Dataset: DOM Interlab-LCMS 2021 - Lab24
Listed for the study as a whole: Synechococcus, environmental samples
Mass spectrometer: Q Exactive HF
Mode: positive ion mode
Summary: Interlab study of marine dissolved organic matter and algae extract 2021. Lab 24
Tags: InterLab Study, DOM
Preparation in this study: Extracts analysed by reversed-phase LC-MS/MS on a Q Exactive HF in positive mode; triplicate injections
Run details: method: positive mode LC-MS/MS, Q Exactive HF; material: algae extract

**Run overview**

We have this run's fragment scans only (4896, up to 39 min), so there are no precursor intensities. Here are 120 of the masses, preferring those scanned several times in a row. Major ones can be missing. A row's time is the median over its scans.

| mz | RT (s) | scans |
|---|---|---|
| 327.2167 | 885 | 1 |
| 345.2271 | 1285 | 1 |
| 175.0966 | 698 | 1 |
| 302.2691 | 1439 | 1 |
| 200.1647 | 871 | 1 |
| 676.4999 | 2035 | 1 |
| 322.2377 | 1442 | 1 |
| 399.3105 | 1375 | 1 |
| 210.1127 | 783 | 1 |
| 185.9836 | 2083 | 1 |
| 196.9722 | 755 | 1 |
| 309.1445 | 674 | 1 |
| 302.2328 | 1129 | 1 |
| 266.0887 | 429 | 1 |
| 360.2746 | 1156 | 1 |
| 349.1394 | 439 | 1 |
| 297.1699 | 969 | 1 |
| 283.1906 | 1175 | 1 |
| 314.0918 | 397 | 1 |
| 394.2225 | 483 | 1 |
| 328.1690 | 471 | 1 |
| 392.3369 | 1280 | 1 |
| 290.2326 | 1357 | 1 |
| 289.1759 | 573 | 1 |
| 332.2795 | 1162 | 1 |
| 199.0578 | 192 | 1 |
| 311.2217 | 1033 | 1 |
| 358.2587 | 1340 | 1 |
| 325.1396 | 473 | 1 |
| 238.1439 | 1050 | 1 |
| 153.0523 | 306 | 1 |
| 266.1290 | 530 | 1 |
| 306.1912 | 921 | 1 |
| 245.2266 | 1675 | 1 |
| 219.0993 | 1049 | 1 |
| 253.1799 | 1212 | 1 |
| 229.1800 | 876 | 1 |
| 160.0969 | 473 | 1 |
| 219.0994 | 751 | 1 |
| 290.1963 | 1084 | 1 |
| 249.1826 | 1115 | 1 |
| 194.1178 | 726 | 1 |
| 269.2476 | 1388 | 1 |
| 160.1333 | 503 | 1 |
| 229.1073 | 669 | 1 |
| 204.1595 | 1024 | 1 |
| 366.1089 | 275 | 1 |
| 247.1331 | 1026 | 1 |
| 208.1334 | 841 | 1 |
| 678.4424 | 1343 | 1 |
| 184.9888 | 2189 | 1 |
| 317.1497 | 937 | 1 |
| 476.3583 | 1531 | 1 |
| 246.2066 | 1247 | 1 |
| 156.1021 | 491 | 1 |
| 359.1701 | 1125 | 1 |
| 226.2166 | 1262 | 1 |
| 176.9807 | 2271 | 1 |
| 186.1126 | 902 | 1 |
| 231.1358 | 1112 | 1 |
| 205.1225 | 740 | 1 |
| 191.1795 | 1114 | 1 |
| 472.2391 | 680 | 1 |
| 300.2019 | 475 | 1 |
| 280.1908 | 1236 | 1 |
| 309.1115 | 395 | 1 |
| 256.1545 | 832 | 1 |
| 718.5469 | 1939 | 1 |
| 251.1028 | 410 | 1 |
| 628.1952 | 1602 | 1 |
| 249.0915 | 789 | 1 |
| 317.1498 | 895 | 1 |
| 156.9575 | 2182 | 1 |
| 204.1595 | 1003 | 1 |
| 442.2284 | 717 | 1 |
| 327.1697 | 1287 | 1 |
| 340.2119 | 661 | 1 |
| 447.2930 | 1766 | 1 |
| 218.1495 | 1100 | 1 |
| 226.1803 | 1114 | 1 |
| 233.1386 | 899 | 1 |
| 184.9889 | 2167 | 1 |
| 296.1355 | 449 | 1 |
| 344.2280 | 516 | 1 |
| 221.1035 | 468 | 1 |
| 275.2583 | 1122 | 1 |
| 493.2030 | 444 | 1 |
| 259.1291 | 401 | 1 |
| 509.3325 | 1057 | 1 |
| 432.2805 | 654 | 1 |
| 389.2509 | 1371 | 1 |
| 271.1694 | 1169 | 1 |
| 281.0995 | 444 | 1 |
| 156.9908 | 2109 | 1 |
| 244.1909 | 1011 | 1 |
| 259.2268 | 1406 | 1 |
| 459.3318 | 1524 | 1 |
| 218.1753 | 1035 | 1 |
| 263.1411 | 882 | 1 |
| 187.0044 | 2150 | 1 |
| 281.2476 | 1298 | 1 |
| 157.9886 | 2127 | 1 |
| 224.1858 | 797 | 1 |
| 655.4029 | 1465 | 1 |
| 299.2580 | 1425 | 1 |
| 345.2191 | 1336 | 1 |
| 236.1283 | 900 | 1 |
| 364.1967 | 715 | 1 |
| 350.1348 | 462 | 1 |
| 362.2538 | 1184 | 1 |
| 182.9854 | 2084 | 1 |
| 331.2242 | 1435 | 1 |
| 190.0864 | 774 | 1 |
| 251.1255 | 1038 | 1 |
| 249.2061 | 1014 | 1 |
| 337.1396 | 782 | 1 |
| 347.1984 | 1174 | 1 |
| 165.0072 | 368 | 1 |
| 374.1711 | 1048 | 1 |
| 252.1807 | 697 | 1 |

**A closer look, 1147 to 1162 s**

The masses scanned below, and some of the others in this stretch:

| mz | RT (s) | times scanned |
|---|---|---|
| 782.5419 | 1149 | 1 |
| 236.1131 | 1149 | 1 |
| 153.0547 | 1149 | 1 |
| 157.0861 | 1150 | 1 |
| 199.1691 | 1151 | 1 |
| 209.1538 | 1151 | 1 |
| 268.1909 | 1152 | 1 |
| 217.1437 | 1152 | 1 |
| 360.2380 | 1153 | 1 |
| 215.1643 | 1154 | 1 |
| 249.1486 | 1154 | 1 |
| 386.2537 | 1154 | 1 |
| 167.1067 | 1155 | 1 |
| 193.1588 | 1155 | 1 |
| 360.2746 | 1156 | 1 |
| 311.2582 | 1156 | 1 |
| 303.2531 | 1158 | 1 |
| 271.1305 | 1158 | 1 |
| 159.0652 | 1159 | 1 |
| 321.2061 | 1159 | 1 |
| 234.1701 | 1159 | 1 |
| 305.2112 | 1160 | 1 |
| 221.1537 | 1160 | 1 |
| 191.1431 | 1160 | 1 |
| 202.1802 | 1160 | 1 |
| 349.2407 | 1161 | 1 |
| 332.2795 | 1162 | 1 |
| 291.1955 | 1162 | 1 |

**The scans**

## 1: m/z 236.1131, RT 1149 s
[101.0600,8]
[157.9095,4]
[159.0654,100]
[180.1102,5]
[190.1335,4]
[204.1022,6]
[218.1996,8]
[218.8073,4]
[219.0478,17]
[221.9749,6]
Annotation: Tentatively triacetin, CC(=O)OCC(COC(C)=O)OC(C)=O or a related isomer (C9H14O6, [M+NH4]+).
Annotated peaks:
  159.0654: C7H11O4+
  101.0600: C5H9O2+
Structure candidates for C9H14O6 [M+NH4]+, most likely first:
  triacetin, CC(=O)OCC(COC(C)=O)OC(C)=O 38%
  1,1-diacetyloxypropan-2-yl acetate, CC(=O)OC(C)C(OC(C)=O)OC(C)=O 8%
  not listed 54%

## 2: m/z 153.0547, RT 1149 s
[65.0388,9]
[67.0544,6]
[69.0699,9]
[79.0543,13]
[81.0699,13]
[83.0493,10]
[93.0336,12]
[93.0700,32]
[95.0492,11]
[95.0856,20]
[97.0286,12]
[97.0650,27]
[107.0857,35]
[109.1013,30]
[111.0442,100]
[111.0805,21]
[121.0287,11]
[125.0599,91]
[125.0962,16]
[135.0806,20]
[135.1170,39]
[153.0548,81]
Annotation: Ion C8H9O3+, likely [M+H]+ of C8H8O3; structure open.
Annotated peaks:
  153.0548: precursor
  125.0599: C7H9O2+
  121.0287: C7H5O2+
  111.0442: C6H7O2+
  97.0650: C6H9O+
  97.0286: C5H5O2+
  95.0492: C6H7O+
  93.0336: C6H5O+
  83.0493: C5H7O+
  81.0699: C6H9+
  79.0543: C6H7+
  69.0699: C5H9+
  67.0544: C5H7+
  65.0388: C5H5+

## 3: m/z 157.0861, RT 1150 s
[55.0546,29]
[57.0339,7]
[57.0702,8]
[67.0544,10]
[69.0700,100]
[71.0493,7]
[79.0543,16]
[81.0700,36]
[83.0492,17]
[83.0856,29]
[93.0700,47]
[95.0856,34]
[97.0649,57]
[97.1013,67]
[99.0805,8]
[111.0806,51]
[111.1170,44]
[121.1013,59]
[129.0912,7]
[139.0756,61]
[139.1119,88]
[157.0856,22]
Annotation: Ion C8H13O3+, likely [M+H]+ of C8H12O3; structure open.
Annotated peaks:
  157.0856: precursor
  139.0756: C8H11O2+
  129.0912: C7H13O2+
  111.0806: C7H11O+
  99.0805: C6H11O+
  97.0649: C6H9O+
  95.0856: C7H11+
  93.0700: C7H9+
  83.0856: C6H11+
  83.0492: C5H7O+
  81.0700: C6H9+
  79.0543: C6H7+
  71.0493: C4H7O+
  69.0700: C5H9+
  67.0544: C5H7+
  57.0702: C4H9+
  57.0339: C3H5O+
  55.0546: C4H7+

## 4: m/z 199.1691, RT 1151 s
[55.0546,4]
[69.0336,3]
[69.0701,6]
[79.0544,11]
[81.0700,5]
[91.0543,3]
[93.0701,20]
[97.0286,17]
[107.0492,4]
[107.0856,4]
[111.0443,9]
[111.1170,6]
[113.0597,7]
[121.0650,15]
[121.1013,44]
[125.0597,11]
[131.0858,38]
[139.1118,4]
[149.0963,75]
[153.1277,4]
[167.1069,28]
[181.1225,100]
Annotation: Ion C12H23O2+, likely [M+H]+ of C12H22O2; structure open. Some main peaks are unassigned, so the spectrum may be mixed.

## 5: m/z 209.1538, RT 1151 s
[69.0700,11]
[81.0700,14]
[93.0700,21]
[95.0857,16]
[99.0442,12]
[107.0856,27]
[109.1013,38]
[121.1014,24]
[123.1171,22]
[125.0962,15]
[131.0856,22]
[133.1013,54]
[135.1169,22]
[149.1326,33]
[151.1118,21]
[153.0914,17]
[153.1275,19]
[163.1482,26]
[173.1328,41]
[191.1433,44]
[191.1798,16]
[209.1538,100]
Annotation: The ion is C13H21O2+.
Annotated peaks:
  209.1538: precursor
  191.1433: C13H19O+
  173.1328: C13H17+
  163.1482: C12H19+
  153.1275: C10H17O+
  153.0914: C9H13O2+
  151.1118: C10H15O+
  149.1326: C11H17+
  135.1169: C10H15+
  133.1013: C10H13+
  131.0856: C10H11+
  125.0962: C8H13O+
  123.1171: C9H15+
  109.1013: C8H13+
  107.0856: C8H11+
  99.0442: C5H7O2+
  95.0857: C7H11+
  93.0700: C7H9+
  81.0700: C6H9+
  69.0700: C5H9+

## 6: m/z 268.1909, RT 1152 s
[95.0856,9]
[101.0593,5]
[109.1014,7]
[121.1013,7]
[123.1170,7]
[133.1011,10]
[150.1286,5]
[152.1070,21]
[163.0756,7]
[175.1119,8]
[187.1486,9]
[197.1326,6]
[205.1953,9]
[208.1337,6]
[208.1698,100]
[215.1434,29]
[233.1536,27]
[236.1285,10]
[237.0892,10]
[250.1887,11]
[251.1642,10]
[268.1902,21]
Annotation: The ion is C15H26NO3+.
Annotated peaks:
  268.1902: precursor
  251.1642: C15H23O3+
  233.1536: C15H21O2+
  215.1434: C15H19O+
  208.1698: C13H22NO+
  208.1337: C12H18NO2+
  197.1326: C15H17+
  187.1486: C14H19+
  175.1119: C12H15O+
  152.1070: C9H14NO+
  150.1286: C10H16N+
  133.1011: C10H13+
  123.1170: C9H15+
  109.1014: C8H13+
  101.0593: C5H9O2+
  95.0856: C7H11+

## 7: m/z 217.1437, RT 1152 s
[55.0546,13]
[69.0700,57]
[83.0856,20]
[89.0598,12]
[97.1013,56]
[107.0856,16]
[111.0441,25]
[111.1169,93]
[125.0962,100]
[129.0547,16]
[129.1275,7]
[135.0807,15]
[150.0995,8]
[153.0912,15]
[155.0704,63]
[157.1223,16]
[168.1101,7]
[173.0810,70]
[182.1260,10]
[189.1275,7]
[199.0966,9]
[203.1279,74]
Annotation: Ion C11H21O4+, likely [M+H]+ of C11H20O4; structure open.
Annotated peaks:
  203.1279: C10H19O4+
  173.0810: C8H13O4+
  157.1223: C9H17O2+
  155.0704: C8H11O3+
  153.0912: C9H13O2+
  135.0807: C9H11O+
  129.1275: C8H17O+
  129.0547: C6H9O3+
  125.0962: C8H13O+
  111.1169: C8H15+
  111.0441: C6H7O2+
  107.0856: C8H11+
  97.1013: C7H13+
  89.0598: C4H9O2+
  83.0856: C6H11+
  69.0700: C5H9+
  55.0546: C4H7+

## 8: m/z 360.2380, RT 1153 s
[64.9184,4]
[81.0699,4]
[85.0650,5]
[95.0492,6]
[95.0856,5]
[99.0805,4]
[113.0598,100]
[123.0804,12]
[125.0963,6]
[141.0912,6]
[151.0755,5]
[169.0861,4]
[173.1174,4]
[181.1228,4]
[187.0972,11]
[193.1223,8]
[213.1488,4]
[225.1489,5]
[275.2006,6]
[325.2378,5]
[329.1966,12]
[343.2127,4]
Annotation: The ion is C18H34NO6+.
Annotated peaks:
  343.2127: C18H31O6+
  329.1966: C17H29O6+
  225.1489: C13H21O3+
  193.1223: C12H17O2+
  187.0972: C9H15O4+
  173.1174: C9H17O3+
  169.0861: C9H13O3+
  151.0755: C9H11O2+
  141.0912: C8H13O2+
  125.0963: C8H13O+
  123.0804: C8H11O+
  113.0598: C6H9O2+
  95.0856: C7H11+
  95.0492: C6H7O+
  85.0650: C5H9O+
  81.0699: C6H9+

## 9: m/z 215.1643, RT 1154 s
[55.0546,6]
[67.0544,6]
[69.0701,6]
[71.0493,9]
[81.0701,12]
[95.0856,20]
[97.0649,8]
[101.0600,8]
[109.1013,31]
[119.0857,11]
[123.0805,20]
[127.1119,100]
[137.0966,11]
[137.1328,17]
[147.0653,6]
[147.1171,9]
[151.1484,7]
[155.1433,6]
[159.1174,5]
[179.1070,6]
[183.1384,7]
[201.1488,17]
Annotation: Ion C12H23O3+, likely [M+H]+ of C12H22O3; structure open.
Annotated peaks:
  201.1488: C11H21O3+
  183.1384: C11H19O2+
  155.1433: C10H19O+
  151.1484: C11H19+
  147.1171: C11H15+
  137.1328: C10H17+
  137.0966: C9H13O+
  127.1119: C8H15O+
  119.0857: C9H11+
  109.1013: C8H13+
  101.0600: C5H9O2+
  97.0649: C6H9O+
  95.0856: C7H11+
  81.0701: C6H9+
  71.0493: C4H7O+
  69.0701: C5H9+
  67.0544: C5H7+
  55.0546: C4H7+

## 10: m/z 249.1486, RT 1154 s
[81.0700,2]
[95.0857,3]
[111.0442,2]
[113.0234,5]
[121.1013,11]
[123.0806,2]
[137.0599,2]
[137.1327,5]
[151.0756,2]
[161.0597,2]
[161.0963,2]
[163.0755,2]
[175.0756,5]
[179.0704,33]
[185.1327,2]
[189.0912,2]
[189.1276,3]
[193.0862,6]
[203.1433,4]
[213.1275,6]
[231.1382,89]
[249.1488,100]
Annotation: Ion C15H21O3+, likely [M+H]+ of C15H20O3; structure open.
Annotated peaks:
  249.1488: precursor
  231.1382: C15H19O2+
  213.1275: C15H17O+
  193.0862: C11H13O3+
  179.0704: C10H11O3+
  175.0756: C11H11O2+
  137.1327: C10H17+
  113.0234: C5H5O3+

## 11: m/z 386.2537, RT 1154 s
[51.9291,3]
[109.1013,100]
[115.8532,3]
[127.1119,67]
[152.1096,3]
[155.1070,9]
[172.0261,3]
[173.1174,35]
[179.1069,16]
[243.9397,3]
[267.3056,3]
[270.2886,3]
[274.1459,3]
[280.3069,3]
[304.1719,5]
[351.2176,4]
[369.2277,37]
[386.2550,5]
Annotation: Ion C20H36NO6+, likely [M+NH4]+ of C20H32O6; structure open.
Annotated peaks:
  386.2550: precursor
  369.2277: C20H33O6+
  351.2176: C20H31O5+
  179.1069: C11H15O2+
  173.1174: C9H17O3+
  155.1070: C9H15O2+
  127.1119: C8H15O+
  109.1013: C8H13+

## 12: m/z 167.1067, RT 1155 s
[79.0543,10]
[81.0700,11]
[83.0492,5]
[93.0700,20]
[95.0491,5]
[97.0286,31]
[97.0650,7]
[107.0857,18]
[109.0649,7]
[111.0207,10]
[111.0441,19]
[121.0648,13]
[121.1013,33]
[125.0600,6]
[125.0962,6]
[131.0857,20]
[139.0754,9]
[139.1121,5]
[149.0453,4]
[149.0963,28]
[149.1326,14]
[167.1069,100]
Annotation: The ion is C10H15O2+.
Annotated peaks:
  167.1069: precursor
  149.0963: C10H13O+
  139.1121: C9H15O+
  139.0754: C8H11O2+
  131.0857: C10H11+
  125.0962: C8H13O+
  125.0600: C7H9O2+
  121.0648: C8H9O+
  111.0441: C6H7O2+
  109.0649: C7H9O+
  107.0857: C8H11+
  97.0650: C6H9O+
  97.0286: C5H5O2+
  95.0491: C6H7O+
  93.0700: C7H9+
  83.0492: C5H7O+
  81.0700: C6H9+
  79.0543: C6H7+

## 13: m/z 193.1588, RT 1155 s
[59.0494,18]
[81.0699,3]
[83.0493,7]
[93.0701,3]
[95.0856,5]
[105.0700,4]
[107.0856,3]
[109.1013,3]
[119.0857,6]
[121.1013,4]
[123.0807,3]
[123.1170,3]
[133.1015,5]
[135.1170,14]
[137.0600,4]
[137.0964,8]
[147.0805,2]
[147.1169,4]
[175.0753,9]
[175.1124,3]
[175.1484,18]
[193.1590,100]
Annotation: Ion C13H21O+, likely [M+H]+ of C13H20O; structure open.
Annotated peaks:
  193.1590: precursor
  175.1484: C13H19+
  147.1169: C11H15+
  137.0964: C9H13O+
  135.1170: C10H15+
  133.1015: C10H13+
  123.1170: C9H15+
  123.0807: C8H11O+
  119.0857: C9H11+
  109.1013: C8H13+
  107.0856: C8H11+
  105.0700: C8H9+
  95.0856: C7H11+
  93.0701: C7H9+
  83.0493: C5H7O+
  81.0699: C6H9+
  59.0494: C3H7O+

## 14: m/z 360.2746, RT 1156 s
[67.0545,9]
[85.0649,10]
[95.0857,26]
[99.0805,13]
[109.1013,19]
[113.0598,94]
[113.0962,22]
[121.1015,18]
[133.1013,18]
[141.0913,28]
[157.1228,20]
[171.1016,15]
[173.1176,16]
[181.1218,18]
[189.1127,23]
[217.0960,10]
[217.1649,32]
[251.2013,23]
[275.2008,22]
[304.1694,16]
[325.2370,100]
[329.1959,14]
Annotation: Ion formula probably C19H38NO5+.
Annotated peaks:
  325.2370: C19H33O4+
  275.2008: C18H27O2+
  251.2013: C16H27O2+
  189.1127: C9H17O4+
  181.1218: C11H17O2+
  173.1176: C9H17O3+
  171.1016: C9H15O3+
  157.1228: C9H17O2+
  141.0913: C8H13O2+
  133.1013: C10H13+
  113.0962: C7H13O+
  113.0598: C6H9O2+
  109.1013: C8H13+
  99.0805: C6H11O+
  95.0857: C7H11+
  85.0649: C5H9O+
  67.0545: C5H7+

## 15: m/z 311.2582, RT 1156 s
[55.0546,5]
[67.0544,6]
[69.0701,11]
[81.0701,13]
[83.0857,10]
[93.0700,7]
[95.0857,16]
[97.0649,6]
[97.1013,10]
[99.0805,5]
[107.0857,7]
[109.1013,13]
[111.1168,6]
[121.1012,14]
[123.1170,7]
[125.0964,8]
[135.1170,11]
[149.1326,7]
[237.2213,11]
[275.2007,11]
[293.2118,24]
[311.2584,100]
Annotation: The ion is C19H35O3+.
Annotated peaks:
  311.2584: precursor
  237.2213: C16H29O+
  149.1326: C11H17+
  135.1170: C10H15+
  125.0964: C8H13O+
  123.1170: C9H15+
  111.1168: C8H15+
  109.1013: C8H13+
  107.0857: C8H11+
  99.0805: C6H11O+
  97.1013: C7H13+
  97.0649: C6H9O+
  95.0857: C7H11+
  93.0700: C7H9+
  83.0857: C6H11+
  81.0701: C6H9+
  69.0701: C5H9+
  67.0544: C5H7+
  55.0546: C4H7+

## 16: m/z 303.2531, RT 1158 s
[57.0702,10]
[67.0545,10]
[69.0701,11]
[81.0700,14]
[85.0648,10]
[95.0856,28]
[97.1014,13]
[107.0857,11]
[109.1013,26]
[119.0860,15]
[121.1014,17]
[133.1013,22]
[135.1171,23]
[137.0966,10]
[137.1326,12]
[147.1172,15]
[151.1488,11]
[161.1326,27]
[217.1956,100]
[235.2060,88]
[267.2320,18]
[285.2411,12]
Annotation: Level 3: related to the [M+H]+ ion of Nephrosteranic acid, CCCCCCCCCCCC1OC(=O)C(C)C1C(=O)O, with +H4 (+4.0313 Da). So [M+H]+ of C17H34O4. The scaffold is a hypothesis.
Annotated peaks:
  267.2320: C17H31O2+
  235.2060: C16H27O+
  217.1956: C16H25+
  161.1326: C12H17+
  151.1488: C11H19+
  147.1172: C11H15+
  137.1326: C10H17+
  137.0966: C9H13O+
  135.1171: C10H15+
  133.1013: C10H13+
  119.0860: C9H11+
  109.1013: C8H13+
  107.0857: C8H11+
  97.1014: C7H13+
  95.0856: C7H11+
  81.0700: C6H9+
  69.0701: C5H9+
  67.0545: C5H7+
  57.0702: C4H9+

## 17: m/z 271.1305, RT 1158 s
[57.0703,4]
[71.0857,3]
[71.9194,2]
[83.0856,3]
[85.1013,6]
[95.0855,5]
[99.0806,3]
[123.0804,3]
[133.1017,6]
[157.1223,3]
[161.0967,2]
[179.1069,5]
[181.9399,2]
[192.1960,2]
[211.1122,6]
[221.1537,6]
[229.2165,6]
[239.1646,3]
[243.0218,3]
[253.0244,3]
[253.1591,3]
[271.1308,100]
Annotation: Ion C15H20NaO3+, likely [M+Na]+ of C15H20O3; structure open. Another ion of the same compound would help confirm this.
Annotated peaks:
  271.1308: precursor
  211.1122: C15H15O+
  179.1069: C11H15O2+
  161.0967: C11H13O+
  157.1223: C9H17O2+
  133.1017: C10H13+
  123.0804: C8H11O+
  99.0806: C6H11O+
  95.0855: C7H11+
  85.1013: C6H13+
  83.0856: C6H11+
  71.0857: C5H11+
  57.0703: C4H9+

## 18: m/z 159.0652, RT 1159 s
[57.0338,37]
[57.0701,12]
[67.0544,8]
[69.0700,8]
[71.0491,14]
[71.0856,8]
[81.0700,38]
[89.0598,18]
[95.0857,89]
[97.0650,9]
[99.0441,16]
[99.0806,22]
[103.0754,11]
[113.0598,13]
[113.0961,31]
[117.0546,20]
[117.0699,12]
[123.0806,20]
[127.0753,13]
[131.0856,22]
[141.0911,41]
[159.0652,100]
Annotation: Ion C7H11O4+, likely [M+H]+ of C7H10O4; structure open.

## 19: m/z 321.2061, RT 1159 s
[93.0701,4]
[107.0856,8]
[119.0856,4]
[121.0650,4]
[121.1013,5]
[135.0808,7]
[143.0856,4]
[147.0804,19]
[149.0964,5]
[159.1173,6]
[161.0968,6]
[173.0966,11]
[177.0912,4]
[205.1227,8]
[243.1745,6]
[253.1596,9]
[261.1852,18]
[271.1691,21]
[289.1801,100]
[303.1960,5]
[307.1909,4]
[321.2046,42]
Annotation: Ion C19H29O4+, likely [M+H]+ of C19H28O4; structure open.
Annotated peaks:
  321.2046: precursor
  307.1909: C18H27O4+
  303.1960: C19H27O3+
  289.1801: C18H25O3+
  271.1691: C18H23O2+
  261.1852: C17H25O2+
  253.1596: C18H21O+
  243.1745: C17H23O+
  205.1227: C13H17O2+
  173.0966: C12H13O+
  161.0968: C11H13O+
  159.1173: C12H15+
  149.0964: C10H13O+
  147.0804: C10H11O+
  135.0808: C9H11O+
  121.0650: C8H9O+
  119.0856: C9H11+
  107.0856: C8H11+

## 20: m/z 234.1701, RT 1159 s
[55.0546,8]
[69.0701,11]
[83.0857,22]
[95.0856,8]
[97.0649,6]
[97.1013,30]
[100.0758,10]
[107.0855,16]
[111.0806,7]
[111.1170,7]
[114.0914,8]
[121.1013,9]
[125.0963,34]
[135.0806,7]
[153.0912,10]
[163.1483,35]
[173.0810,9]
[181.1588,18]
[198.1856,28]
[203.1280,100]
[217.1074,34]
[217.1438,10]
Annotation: Mass differences fit CH5N to 203.1280. By mass alone: 114.0914 C6H12NO+, 111.1170 C8H15+, 100.0758 C5H10NO+, 97.1013 C7H13+, 83.0857 C6H11+, 69.0701 C5H9+, 55.0546 C4H7+.

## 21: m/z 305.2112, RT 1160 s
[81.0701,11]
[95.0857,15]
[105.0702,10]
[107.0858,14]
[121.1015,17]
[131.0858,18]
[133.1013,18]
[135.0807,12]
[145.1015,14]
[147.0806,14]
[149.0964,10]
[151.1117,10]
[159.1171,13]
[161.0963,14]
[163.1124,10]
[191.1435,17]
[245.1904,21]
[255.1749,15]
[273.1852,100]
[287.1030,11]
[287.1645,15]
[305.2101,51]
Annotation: The ion is C19H29O3+.
Annotated peaks:
  305.2101: precursor
  273.1852: C18H25O2+
  255.1749: C18H23O+
  245.1904: C17H25O+
  191.1435: C13H19O+
  163.1124: C11H15O+
  161.0963: C11H13O+
  159.1171: C12H15+
  151.1117: C10H15O+
  149.0964: C10H13O+
  147.0806: C10H11O+
  145.1015: C11H13+
  135.0807: C9H11O+
  133.1013: C10H13+
  131.0858: C10H11+
  107.0858: C8H11+
  105.0702: C8H9+
  95.0857: C7H11+
  81.0701: C6H9+
Structure candidates for C19H28O3 [M+H]+, most likely first:
  CCC=CC=C1C(=O)C=CC1CCCCCCCC(=O)OC 12%
  not listed 88%

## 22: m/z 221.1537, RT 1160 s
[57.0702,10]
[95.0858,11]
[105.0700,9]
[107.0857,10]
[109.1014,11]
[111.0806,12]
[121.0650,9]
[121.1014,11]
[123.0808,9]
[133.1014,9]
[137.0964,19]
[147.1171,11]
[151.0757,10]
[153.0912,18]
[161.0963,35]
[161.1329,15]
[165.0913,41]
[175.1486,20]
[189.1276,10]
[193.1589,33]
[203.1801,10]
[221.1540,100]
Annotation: The ion is C14H21O2+.
Annotated peaks:
  221.1540: precursor
  193.1589: C13H21O+
  189.1276: C13H17O+
  175.1486: C13H19+
  165.0913: C10H13O2+
  161.1329: C12H17+
  161.0963: C11H13O+
  153.0912: C9H13O2+
  151.0757: C9H11O2+
  147.1171: C11H15+
  137.0964: C9H13O+
  133.1014: C10H13+
  123.0808: C8H11O+
  121.0650: C8H9O+
  111.0806: C7H11O+
  109.1014: C8H13+
  107.0857: C8H11+
  105.0700: C8H9+
  95.0858: C7H11+
  57.0702: C4H9+

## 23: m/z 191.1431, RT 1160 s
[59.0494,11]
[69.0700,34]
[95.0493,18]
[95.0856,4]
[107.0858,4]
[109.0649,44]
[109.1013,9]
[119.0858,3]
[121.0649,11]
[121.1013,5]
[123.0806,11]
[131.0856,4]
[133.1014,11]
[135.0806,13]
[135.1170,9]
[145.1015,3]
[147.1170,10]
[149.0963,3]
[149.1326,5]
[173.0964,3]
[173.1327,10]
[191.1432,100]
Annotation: The ion is C13H19O+.
Annotated peaks:
  191.1432: precursor
  173.1327: C13H17+
  149.1326: C11H17+
  149.0963: C10H13O+
  147.1170: C11H15+
  145.1015: C11H13+
  135.1170: C10H15+
  135.0806: C9H11O+
  133.1014: C10H13+
  131.0856: C10H11+
  123.0806: C8H11O+
  121.0649: C8H9O+
  119.0858: C9H11+
  109.1013: C8H13+
  109.0649: C7H9O+
  107.0858: C8H11+
  95.0856: C7H11+
  95.0493: C6H7O+
  69.0700: C5H9+
  59.0494: C3H7O+

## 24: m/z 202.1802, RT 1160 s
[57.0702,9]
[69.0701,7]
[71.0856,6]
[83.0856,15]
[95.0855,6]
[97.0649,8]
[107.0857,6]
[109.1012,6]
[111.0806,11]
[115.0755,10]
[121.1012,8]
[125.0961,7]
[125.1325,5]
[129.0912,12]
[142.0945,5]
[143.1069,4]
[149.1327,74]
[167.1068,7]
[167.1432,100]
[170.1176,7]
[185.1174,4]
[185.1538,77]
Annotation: The ion is C11H24NO2+.
Annotated peaks:
  185.1538: C11H21O2+
  167.1432: C11H19O+
  149.1327: C11H17+
  143.1069: C8H15O2+
  129.0912: C7H13O2+
  125.1325: C9H17+
  125.0961: C8H13O+
  115.0755: C6H11O2+
  111.0806: C7H11O+
  109.1012: C8H13+
  107.0857: C8H11+
  97.0649: C6H9O+
  95.0855: C7H11+
  83.0856: C6H11+
  71.0856: C5H11+
  69.0701: C5H9+
  57.0702: C4H9+

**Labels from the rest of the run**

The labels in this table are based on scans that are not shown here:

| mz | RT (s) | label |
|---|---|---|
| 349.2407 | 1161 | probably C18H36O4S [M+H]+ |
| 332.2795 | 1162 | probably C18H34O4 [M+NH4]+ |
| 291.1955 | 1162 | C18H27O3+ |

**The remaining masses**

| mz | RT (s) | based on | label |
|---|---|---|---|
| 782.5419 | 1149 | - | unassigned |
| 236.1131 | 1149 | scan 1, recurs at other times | tentatively triacetin or an isomer, C9H14O6 [M+NH4]+ (perhaps background, or a peak's tail) |
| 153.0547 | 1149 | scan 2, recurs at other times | probably C8H8O3 [M+H]+ (perhaps background, or a peak's tail) |
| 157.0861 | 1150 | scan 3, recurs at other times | probably C8H12O3 [M+H]+ (perhaps background, or a peak's tail) |
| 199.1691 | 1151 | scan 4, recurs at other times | probably C12H22O2 [M+H]+ (the spectrum may be mixed) (perhaps background, or a peak's tail) |
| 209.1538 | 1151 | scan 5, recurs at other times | C13H21O2+ (perhaps background, or a peak's tail) |
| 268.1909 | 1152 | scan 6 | C15H26NO3+ |
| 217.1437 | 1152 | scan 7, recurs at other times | probably C11H20O4 [M+H]+ (perhaps background, or a peak's tail) |
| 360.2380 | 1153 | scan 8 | C18H34NO6+ |
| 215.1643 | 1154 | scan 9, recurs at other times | probably C12H22O3 [M+H]+ (perhaps background, or a peak's tail) |
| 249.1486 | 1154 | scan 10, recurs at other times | probably C15H20O3 [M+H]+ (perhaps background, or a peak's tail) |
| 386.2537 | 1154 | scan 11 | probably C20H32O6 [M+NH4]+ |
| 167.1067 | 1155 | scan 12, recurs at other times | C10H15O2+ (perhaps background, or a peak's tail) |
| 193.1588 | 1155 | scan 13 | probably C13H20O [M+H]+ |
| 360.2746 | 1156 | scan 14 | tentatively C19H38NO5+ |
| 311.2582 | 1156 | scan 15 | C19H35O3+ |
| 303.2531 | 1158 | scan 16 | probably C17H34O4 [M+H]+ |
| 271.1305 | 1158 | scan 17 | probably C15H20O3 [M+Na]+ |
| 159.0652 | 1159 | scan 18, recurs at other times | probably C7H10O4 [M+H]+ (perhaps background, or a peak's tail) |
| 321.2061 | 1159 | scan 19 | probably C19H28O4 [M+H]+ |
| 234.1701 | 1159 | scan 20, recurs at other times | unassigned (perhaps background, or a peak's tail) |
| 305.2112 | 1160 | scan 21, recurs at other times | C19H29O3+ (perhaps background, or a peak's tail) |
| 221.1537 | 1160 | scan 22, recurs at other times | C14H21O2+ (perhaps background, or a peak's tail) |
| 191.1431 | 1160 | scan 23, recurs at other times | C13H19O+ (perhaps background, or a peak's tail) |
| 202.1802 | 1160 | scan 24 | C11H24NO2+ |